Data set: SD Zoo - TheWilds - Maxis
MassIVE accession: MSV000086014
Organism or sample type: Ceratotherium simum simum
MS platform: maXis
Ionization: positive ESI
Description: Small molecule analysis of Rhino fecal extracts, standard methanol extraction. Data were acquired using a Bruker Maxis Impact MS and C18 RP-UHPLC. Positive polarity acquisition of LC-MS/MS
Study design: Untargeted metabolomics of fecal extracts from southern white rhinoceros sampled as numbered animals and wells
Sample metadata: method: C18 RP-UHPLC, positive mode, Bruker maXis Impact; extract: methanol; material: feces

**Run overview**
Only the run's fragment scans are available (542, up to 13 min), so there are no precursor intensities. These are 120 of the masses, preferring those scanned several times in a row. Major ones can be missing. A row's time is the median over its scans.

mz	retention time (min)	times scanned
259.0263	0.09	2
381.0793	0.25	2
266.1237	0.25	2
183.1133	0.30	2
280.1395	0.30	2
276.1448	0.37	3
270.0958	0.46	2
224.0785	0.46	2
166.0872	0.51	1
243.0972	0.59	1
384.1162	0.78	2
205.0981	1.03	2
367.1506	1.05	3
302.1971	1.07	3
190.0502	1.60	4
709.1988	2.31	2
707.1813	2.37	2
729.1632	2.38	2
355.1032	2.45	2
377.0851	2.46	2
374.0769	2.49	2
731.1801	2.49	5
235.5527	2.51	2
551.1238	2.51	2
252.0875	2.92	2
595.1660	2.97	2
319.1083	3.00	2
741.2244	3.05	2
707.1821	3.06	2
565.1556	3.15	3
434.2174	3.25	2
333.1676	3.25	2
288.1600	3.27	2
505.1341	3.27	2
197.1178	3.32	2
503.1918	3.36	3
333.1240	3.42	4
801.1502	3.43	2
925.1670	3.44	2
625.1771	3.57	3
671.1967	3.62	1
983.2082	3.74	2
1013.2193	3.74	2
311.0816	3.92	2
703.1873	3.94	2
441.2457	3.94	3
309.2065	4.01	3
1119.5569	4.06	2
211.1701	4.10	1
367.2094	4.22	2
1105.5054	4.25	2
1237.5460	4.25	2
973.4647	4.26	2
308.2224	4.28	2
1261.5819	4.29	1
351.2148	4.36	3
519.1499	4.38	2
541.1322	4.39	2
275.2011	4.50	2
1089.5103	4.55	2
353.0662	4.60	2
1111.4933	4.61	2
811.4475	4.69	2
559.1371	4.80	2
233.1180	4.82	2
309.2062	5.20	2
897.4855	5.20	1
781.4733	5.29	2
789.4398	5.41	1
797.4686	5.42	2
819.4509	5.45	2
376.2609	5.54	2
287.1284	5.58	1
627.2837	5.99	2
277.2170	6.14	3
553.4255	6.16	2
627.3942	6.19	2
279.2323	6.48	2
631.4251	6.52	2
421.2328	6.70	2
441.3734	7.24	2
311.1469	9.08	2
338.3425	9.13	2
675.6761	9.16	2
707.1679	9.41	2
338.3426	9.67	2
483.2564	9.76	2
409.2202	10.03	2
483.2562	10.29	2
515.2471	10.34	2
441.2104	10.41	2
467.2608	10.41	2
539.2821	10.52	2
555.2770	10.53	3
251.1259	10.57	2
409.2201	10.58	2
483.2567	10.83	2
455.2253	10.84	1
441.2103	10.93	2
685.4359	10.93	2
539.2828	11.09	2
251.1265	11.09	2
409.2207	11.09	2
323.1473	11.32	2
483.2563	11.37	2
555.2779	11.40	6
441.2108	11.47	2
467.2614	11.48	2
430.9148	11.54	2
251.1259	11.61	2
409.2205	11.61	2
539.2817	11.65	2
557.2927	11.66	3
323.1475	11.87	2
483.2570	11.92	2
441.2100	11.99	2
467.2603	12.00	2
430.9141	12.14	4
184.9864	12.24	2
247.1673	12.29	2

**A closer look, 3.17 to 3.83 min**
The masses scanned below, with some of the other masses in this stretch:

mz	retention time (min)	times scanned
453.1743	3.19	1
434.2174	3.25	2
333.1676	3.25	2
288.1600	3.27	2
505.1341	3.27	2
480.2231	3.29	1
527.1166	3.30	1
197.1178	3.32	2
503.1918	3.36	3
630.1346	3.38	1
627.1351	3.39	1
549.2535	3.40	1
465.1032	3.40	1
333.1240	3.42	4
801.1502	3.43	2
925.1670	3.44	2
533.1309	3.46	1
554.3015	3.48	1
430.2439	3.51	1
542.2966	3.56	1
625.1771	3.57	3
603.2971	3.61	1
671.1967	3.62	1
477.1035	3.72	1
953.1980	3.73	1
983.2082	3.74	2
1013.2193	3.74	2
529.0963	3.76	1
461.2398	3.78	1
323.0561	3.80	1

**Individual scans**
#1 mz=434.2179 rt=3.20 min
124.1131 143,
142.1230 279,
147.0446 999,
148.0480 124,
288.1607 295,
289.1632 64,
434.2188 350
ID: Tentatively CC1OC(Oc2ccc(C=CC(=O)OCC3CCN4CCCC34)cc2)C(O)C(O)C1O or a related isomer (C23H31NO7, [M+H]+). (p = 0.54). Likely class: Organooxygen compounds.
Peak assignments: 434.2188 C23H32NO7+ precursor; 288.1607 C17H22NO3+; 147.0446 C9H7O2+; 142.1230 C8H16NO+; 124.1131 C8H14N+

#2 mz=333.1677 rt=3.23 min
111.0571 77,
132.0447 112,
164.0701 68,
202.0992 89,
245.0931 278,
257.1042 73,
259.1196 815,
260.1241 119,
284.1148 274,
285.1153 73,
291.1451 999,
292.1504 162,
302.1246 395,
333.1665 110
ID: Ion C15H21N6O3+, likely [M+H]+ of C15H20N6O3; structure open.

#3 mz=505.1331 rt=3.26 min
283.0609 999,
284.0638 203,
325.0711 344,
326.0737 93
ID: Ion C24H25O12+, likely [M+H]+ of C24H24O12; structure open. (p = 0.87).
Peak assignments: 325.0711 C18H13O6+; 283.0609 C16H11O5+
Candidates for C24H24O12 [M+H]+, with the chance of each: O=C(O)CCc1cc(Oc2ccc3ccc(=O)oc3c2)c(OC2OC(CO)C(O)C(O)C2O)cc1O: 0.14; none of these: 0.86

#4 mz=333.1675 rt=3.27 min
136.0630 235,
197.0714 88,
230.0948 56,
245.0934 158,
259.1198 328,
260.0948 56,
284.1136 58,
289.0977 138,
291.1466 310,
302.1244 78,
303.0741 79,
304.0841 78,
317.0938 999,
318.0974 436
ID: Tentative composition C15H21N6O3+. A better scan would help confirm this.

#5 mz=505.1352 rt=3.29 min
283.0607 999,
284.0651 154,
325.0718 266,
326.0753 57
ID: Ion C24H25O12+, likely [M+H]+ of C24H24O12; structure open. (p = 0.86).
Peak assignments: 325.0718 C18H13O6+; 283.0607 C16H11O5+
Candidates for C24H24O12 [M+H]+, with the chance of each: O=C(O)CCc1cc(Oc2ccc3ccc(=O)oc3c2)c(OC2OC(CO)C(O)C(O)C2O)cc1O: 0.13; none of these: 0.87

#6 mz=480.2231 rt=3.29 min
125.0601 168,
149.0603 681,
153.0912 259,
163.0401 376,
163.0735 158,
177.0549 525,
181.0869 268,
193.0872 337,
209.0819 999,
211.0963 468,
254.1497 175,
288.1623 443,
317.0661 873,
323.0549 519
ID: Tentative composition C24H34NO9+. A better scan would help confirm this. (p = 0.89).
Peak assignments: 288.1623 C17H22NO3+; 209.0819 C11H13O4+; 193.0872 C11H13O3+; 181.0869 C10H13O3+; 177.0549 C10H9O3+; 163.0401 C9H7O3+; 153.0912 C9H13O2+; 149.0603 C9H9O2+; 125.0601 C7H9O2+

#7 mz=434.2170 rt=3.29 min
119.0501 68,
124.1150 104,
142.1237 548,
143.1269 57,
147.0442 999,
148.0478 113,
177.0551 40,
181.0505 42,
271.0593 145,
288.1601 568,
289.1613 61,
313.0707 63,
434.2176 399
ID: Tentatively CC1OC(Oc2ccc(C=CC(=O)OCC3CCN4CCCC34)cc2)C(O)C(O)C1O or a related isomer (C23H31NO7, [M+H]+). (p = 0.53). Likely class: Organooxygen compounds.
Peak assignments: 434.2176 C23H32NO7+ precursor; 288.1601 C17H22NO3+; 181.0505 C9H9O4+; 177.0551 C10H9O3+; 147.0442 C9H7O2+; 142.1237 C8H16NO+; 119.0501 C8H7O+

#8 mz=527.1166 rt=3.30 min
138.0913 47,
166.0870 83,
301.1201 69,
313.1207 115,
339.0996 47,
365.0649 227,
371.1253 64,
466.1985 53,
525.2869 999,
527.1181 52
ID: Appears at about the same time as scan 3, and the two masses fit one molecule, C24H24O12, as [M+H]+ there and [M+Na]+ here. That would make the ion C24H24NaO12+.

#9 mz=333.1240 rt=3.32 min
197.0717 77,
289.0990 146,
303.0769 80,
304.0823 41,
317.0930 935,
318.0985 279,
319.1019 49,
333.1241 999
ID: Ion C20H17N2O3+, likely [M+H]+ of C20H16N2O3; structure open. (p = 0.89).
Peak assignments: 333.1241 C20H17N2O3+ precursor; 317.0930 C19H13N2O3+ (loss of CH4); 303.0769 C18H11N2O3+ (loss of C2H6); 289.0990 C18H13N2O2+ (loss of C2H4O); 197.0717 C12H9N2O+

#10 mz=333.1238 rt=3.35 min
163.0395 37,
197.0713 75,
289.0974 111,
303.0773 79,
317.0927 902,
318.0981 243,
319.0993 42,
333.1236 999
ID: Ion C20H17N2O3+, likely [M+H]+ of C20H16N2O3; structure open. (p = 0.88).
Peak assignments: 333.1236 C20H17N2O3+ precursor; 317.0927 C19H13N2O3+ (loss of CH4); 303.0773 C18H11N2O3+ (loss of C2H6); 289.0974 C18H13N2O2+ (loss of C2H4O); 197.0713 C12H9N2O+; 163.0395 C9H7O3+

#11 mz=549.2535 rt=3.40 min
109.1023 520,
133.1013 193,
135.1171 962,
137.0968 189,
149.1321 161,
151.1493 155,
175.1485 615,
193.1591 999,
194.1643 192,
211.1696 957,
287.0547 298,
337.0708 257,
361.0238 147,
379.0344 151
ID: Ion C25H41O13+, likely [M+H]+ of C25H40O13; structure open. (p = 0.80). Likely class: Fatty Acyls.
Peak assignments: 211.1696 C13H23O2+; 193.1591 C13H21O+; 175.1485 C13H19+; 151.1493 C11H19+; 137.0968 C9H13O+; 135.1171 C10H15+; 133.1013 C10H13+; 109.1023 C8H13+

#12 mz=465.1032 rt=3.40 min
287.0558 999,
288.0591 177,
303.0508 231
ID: The ion is C21H21O12+. (p = 1.00). Likely class: Flavonoids.
Peak assignments: 303.0508 C15H11O7+; 287.0558 C15H11O6+

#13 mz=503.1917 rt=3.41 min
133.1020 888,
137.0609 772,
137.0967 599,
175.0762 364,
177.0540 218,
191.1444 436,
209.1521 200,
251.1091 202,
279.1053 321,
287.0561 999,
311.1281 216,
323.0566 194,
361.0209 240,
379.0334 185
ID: Tentative composition C26H31O10+. (p = 0.76).
Peak assignments: 361.0209 C16H9O10+; 311.1281 C19H19O4+; 287.0561 C15H11O6+; 251.1091 C17H15O2+; 191.1444 C13H19O+; 175.0762 C11H11O2+; 137.0967 C9H13O+; 137.0609 C8H9O2+; 133.1020 C10H13+

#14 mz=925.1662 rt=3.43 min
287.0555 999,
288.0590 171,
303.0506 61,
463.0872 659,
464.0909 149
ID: The ion is C42H37O24+. (p = 0.98). Likely class: Flavonoids.
Peak assignments: 303.0506 C15H11O7+; 287.0555 C15H11O6+

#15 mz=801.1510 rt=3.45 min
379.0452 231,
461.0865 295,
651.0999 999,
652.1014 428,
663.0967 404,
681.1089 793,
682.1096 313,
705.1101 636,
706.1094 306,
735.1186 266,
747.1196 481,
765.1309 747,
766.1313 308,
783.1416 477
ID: Precursor loses H2O to 783.1416, 2 H2O to 765.1309, 3 H2O to 747.1196. No confident formula. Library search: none.

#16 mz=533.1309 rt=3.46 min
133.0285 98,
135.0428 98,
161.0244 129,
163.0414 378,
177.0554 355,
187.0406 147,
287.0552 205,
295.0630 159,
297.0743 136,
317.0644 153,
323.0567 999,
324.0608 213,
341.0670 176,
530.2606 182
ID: Ion C25H25O13+, likely [M+H]+ of C25H24O13; structure open. (p = 0.86).
Peak assignments: 341.0670 C18H13O7+; 323.0567 C18H11O6+; 295.0630 C17H11O5+; 287.0552 C15H11O6+; 187.0406 C11H7O3+; 177.0554 C10H9O3+; 161.0244 C9H5O3+; 133.0285 C8H5O2+
Candidates for C25H24O13 [M+H]+, with the chance of each: O=C(C=Cc1ccc2c(c1)OC(C(=O)O)C(c1ccc(O)c(O)c1)O2)OC1CC(O)(C(=O)O)CC(O)C1O (in silico): 0.19; O=C(O)CC1OCC(O)C(O)C1OC(=O)C1=Cc2cc(O)c(O)cc2C(c2ccc(O)c(O)c2)C1C(=O)O: 0.03; none of these: 0.78

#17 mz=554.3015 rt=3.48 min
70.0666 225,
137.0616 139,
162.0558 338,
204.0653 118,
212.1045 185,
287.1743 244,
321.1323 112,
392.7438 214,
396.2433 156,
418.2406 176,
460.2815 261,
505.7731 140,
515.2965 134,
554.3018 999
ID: No confident formula. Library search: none.

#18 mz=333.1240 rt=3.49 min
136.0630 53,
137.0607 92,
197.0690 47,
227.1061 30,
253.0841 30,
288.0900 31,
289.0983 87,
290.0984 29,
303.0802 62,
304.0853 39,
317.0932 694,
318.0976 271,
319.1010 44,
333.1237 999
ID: Ion C20H17N2O3+, likely [M+H]+ of C20H16N2O3; structure open. (p = 0.85).
Peak assignments: 333.1237 C20H17N2O3+ precursor; 317.0932 C19H13N2O3+ (loss of CH4); 289.0983 C18H13N2O2+ (loss of C2H4O); 137.0607 C8H9O2+

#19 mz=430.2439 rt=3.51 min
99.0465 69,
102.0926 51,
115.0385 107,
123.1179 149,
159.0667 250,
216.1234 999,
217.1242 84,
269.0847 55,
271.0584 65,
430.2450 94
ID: Likely COC(=O)CCC(=O)OCCN1C(C)(C)CC(OC(=O)CCC(=O)OC)CC1(C)C (C21H35NO8, [M+H]+). (p = 0.75).
Peak assignments: 430.2450 C21H36NO8+ precursor; 216.1234 C10H18NO4+; 159.0667 C7H11O4+ from *CCOC(=O)CCC(=O)OC; 123.1179 C9H15+; 102.0926 C5H12NO+
Candidates for C21H35NO8 [M+H]+, with the chance of each: COC(=O)CCC(=O)OCCN1C(C)(C)CC(OC(=O)CCC(=O)OC)CC1(C)C: 0.75; none of these: 0.25

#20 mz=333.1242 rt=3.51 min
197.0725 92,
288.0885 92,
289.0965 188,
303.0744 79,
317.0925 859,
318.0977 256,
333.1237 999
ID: Ion C20H17N2O3+, likely [M+H]+ of C20H16N2O3; structure open. (p = 0.86).
Peak assignments: 333.1237 C20H17N2O3+ precursor; 317.0925 C19H13N2O3+ (loss of CH4); 197.0725 C12H9N2O+

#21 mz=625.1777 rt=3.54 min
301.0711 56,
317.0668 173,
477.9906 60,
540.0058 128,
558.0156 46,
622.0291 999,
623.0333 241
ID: The ion is C28H33O16+. Some main peaks are unassigned, so the spectrum may be mixed.

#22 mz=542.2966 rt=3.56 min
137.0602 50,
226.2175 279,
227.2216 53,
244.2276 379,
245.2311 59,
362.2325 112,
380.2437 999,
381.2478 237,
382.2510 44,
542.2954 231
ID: Precursor loses C6H10O5 to 380.2437, C6H12O6 to 362.2325. No confident formula. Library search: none.

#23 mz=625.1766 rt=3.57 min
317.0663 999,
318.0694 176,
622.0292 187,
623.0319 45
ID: Neutral formula C28H32O16 ([M+H]+); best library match isorhamnetin-3-O-rutinoside, SMILES COc1cc(-c2oc3cc(O)cc(O)c3c(=O)c2OC2OC(COC3OC(C)C(O)C(O)C3O)C(O)C(O)C2O)ccc1O. Ambiguous: Isorhamnetin 3-O-neohesperidoside (COc1cc(-c2oc3cc(O)cc(O)c3c(=O)c2OC2OC(CO)C(O)C(O)C2OC2OC(C)C(O)C(O)C2O)ccc1O) fits too. Belongs to Flavonoids.
Peak assignments: 317.0663 C16H13O7+

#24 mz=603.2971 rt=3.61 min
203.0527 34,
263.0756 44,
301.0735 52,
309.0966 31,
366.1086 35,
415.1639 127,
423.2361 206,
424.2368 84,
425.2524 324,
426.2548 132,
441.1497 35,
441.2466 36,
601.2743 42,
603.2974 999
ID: Precursor loses C6H10O5 to 441.2466, C6H12O6 to 423.2361. No confident formula. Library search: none.

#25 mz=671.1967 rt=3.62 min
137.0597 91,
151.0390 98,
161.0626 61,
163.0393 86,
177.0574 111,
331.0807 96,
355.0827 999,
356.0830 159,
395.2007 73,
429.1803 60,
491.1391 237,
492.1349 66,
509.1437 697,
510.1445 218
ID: Tentative composition C31H36NaO15+. (p = 0.54).
Peak assignments: 509.1437 C25H26NaO10+; 491.1391 C18H28NaO14+; 429.1803 C20H29O10+; 331.0807 C15H16NaO7+; 163.0393 C9H7O3+; 151.0390 C8H7O3+; 137.0597 C8H9O2+

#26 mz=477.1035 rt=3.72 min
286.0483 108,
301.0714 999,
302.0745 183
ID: The ion is C22H21O12+. (p = 1.00). Likely class: Flavonoids.
Peak assignments: 301.0714 C16H13O6+; 286.0483 C15H10O6+•

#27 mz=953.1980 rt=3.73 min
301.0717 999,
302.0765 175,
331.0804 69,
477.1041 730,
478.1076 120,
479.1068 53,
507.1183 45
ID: Tentative composition C44H41O24+. (p = 0.64).
Peak assignments: 477.1041 C22H21O12+; 301.0717 C16H13O6+

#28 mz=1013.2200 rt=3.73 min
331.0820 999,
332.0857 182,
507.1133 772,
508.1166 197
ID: The ion is C46H45O26+. (p = 0.96).
Peak assignments: 507.1133 C30H19O8+; 331.0820 C17H15O7+

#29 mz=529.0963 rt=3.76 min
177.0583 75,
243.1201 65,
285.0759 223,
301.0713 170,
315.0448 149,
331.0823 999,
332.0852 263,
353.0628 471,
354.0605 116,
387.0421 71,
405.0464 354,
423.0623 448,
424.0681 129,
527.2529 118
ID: Ion C23H22NaO13+, likely [M+Na]+ of C23H22O13; structure open. (p = 0.76).
Peak assignments: 354.0605 C15H14O10+•; 285.0759 C14H14NaO5+

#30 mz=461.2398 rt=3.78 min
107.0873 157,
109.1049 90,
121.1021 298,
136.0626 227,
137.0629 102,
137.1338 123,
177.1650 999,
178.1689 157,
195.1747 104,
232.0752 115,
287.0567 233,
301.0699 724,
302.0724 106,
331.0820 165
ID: Precursor loses C12H20O10 to 137.1338. Fragments with one fitting formula: 137.1338 C10H17+, 121.1021 C9H13+. No confident formula. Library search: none.

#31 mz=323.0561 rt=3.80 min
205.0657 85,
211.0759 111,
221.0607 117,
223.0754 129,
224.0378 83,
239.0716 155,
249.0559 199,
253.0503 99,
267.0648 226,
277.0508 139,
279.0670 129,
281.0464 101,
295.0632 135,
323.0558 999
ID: Ion C18H11O6+, likely [M+H]+ of C18H10O6; structure open. (p = 0.98).
Peak assignments: 323.0558 C18H11O6+ precursor; 295.0632 C17H11O5+ (loss of CO); 281.0464 C16H9O5+ (loss of C2H2O); 279.0670 C17H11O4+ (loss of CO2); 277.0508 C17H9O4+ (loss of CH2O2); 253.0503 C15H9O4+ (loss of C3H2O2); 249.0559 C16H9O3+ (loss of C2H2O3); 239.0716 C15H11O3+ (loss of C3O3); 221.0607 C15H9O2+; 205.0657 C15H9O+

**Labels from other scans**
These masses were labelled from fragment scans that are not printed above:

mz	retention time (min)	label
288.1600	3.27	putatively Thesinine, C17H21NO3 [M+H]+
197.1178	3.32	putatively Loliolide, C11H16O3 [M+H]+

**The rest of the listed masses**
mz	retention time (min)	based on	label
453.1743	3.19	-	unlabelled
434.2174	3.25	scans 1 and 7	tentatively CC1OC(Oc2ccc(C=CC(=O)OCC3CCN4CCCC34)cc2)C(O)C(O)C1O or an isomer, C23H31NO7 [M+H]+
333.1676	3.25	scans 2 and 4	probably C15H20N6O3 [M+H]+
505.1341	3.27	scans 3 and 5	probably C24H24O12 [M+H]+
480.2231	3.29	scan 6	tentatively C24H34NO9+
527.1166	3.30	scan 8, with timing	probably [M+Na]+ of the molecule that gives 505.1341 (C24H24O12)
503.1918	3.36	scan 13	tentatively C26H31O10+
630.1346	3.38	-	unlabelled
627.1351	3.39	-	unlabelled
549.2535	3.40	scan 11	probably C25H40O13 [M+H]+
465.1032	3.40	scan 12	C21H21O12+
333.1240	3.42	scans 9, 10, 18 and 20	probably C20H16N2O3 [M+H]+
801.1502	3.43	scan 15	unlabelled
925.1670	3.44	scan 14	C42H37O24+
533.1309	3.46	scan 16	probably C25H24O13 [M+H]+
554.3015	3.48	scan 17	unlabelled
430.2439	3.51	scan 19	likely COC(=O)CCC(=O)OCCN1C(C)(C)CC(OC(=O)CCC(=O)OC)CC1(C)C, C21H35NO8 [M+H]+, usually a lab contaminant
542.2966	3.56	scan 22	unlabelled
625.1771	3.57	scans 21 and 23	putatively isorhamnetin-3-O-rutinoside or an isomer, C28H32O16 [M+H]+
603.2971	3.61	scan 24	unlabelled
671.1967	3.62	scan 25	tentatively C31H36NaO15+
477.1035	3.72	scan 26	C22H21O12+
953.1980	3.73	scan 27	tentatively C44H41O24+
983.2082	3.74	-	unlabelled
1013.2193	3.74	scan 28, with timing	probably [2M+H]+ of the molecule that gives 529.0963 (C23H22O13)
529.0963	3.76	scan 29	probably C23H22O13 [M+Na]+
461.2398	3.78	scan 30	unlabelled
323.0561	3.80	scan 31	probably C18H10O6 [M+H]+

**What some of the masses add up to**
- At 3.27 min, 2 masses probably come from one molecule, C24H24O12: 505.1341 [M+H]+ and 527.1166 [M+Na]+.
- At 3.76 min, 2 masses probably come from one molecule, C23H22O13: 529.0963 [M+Na]+ and 1013.2193 [2M+H]+.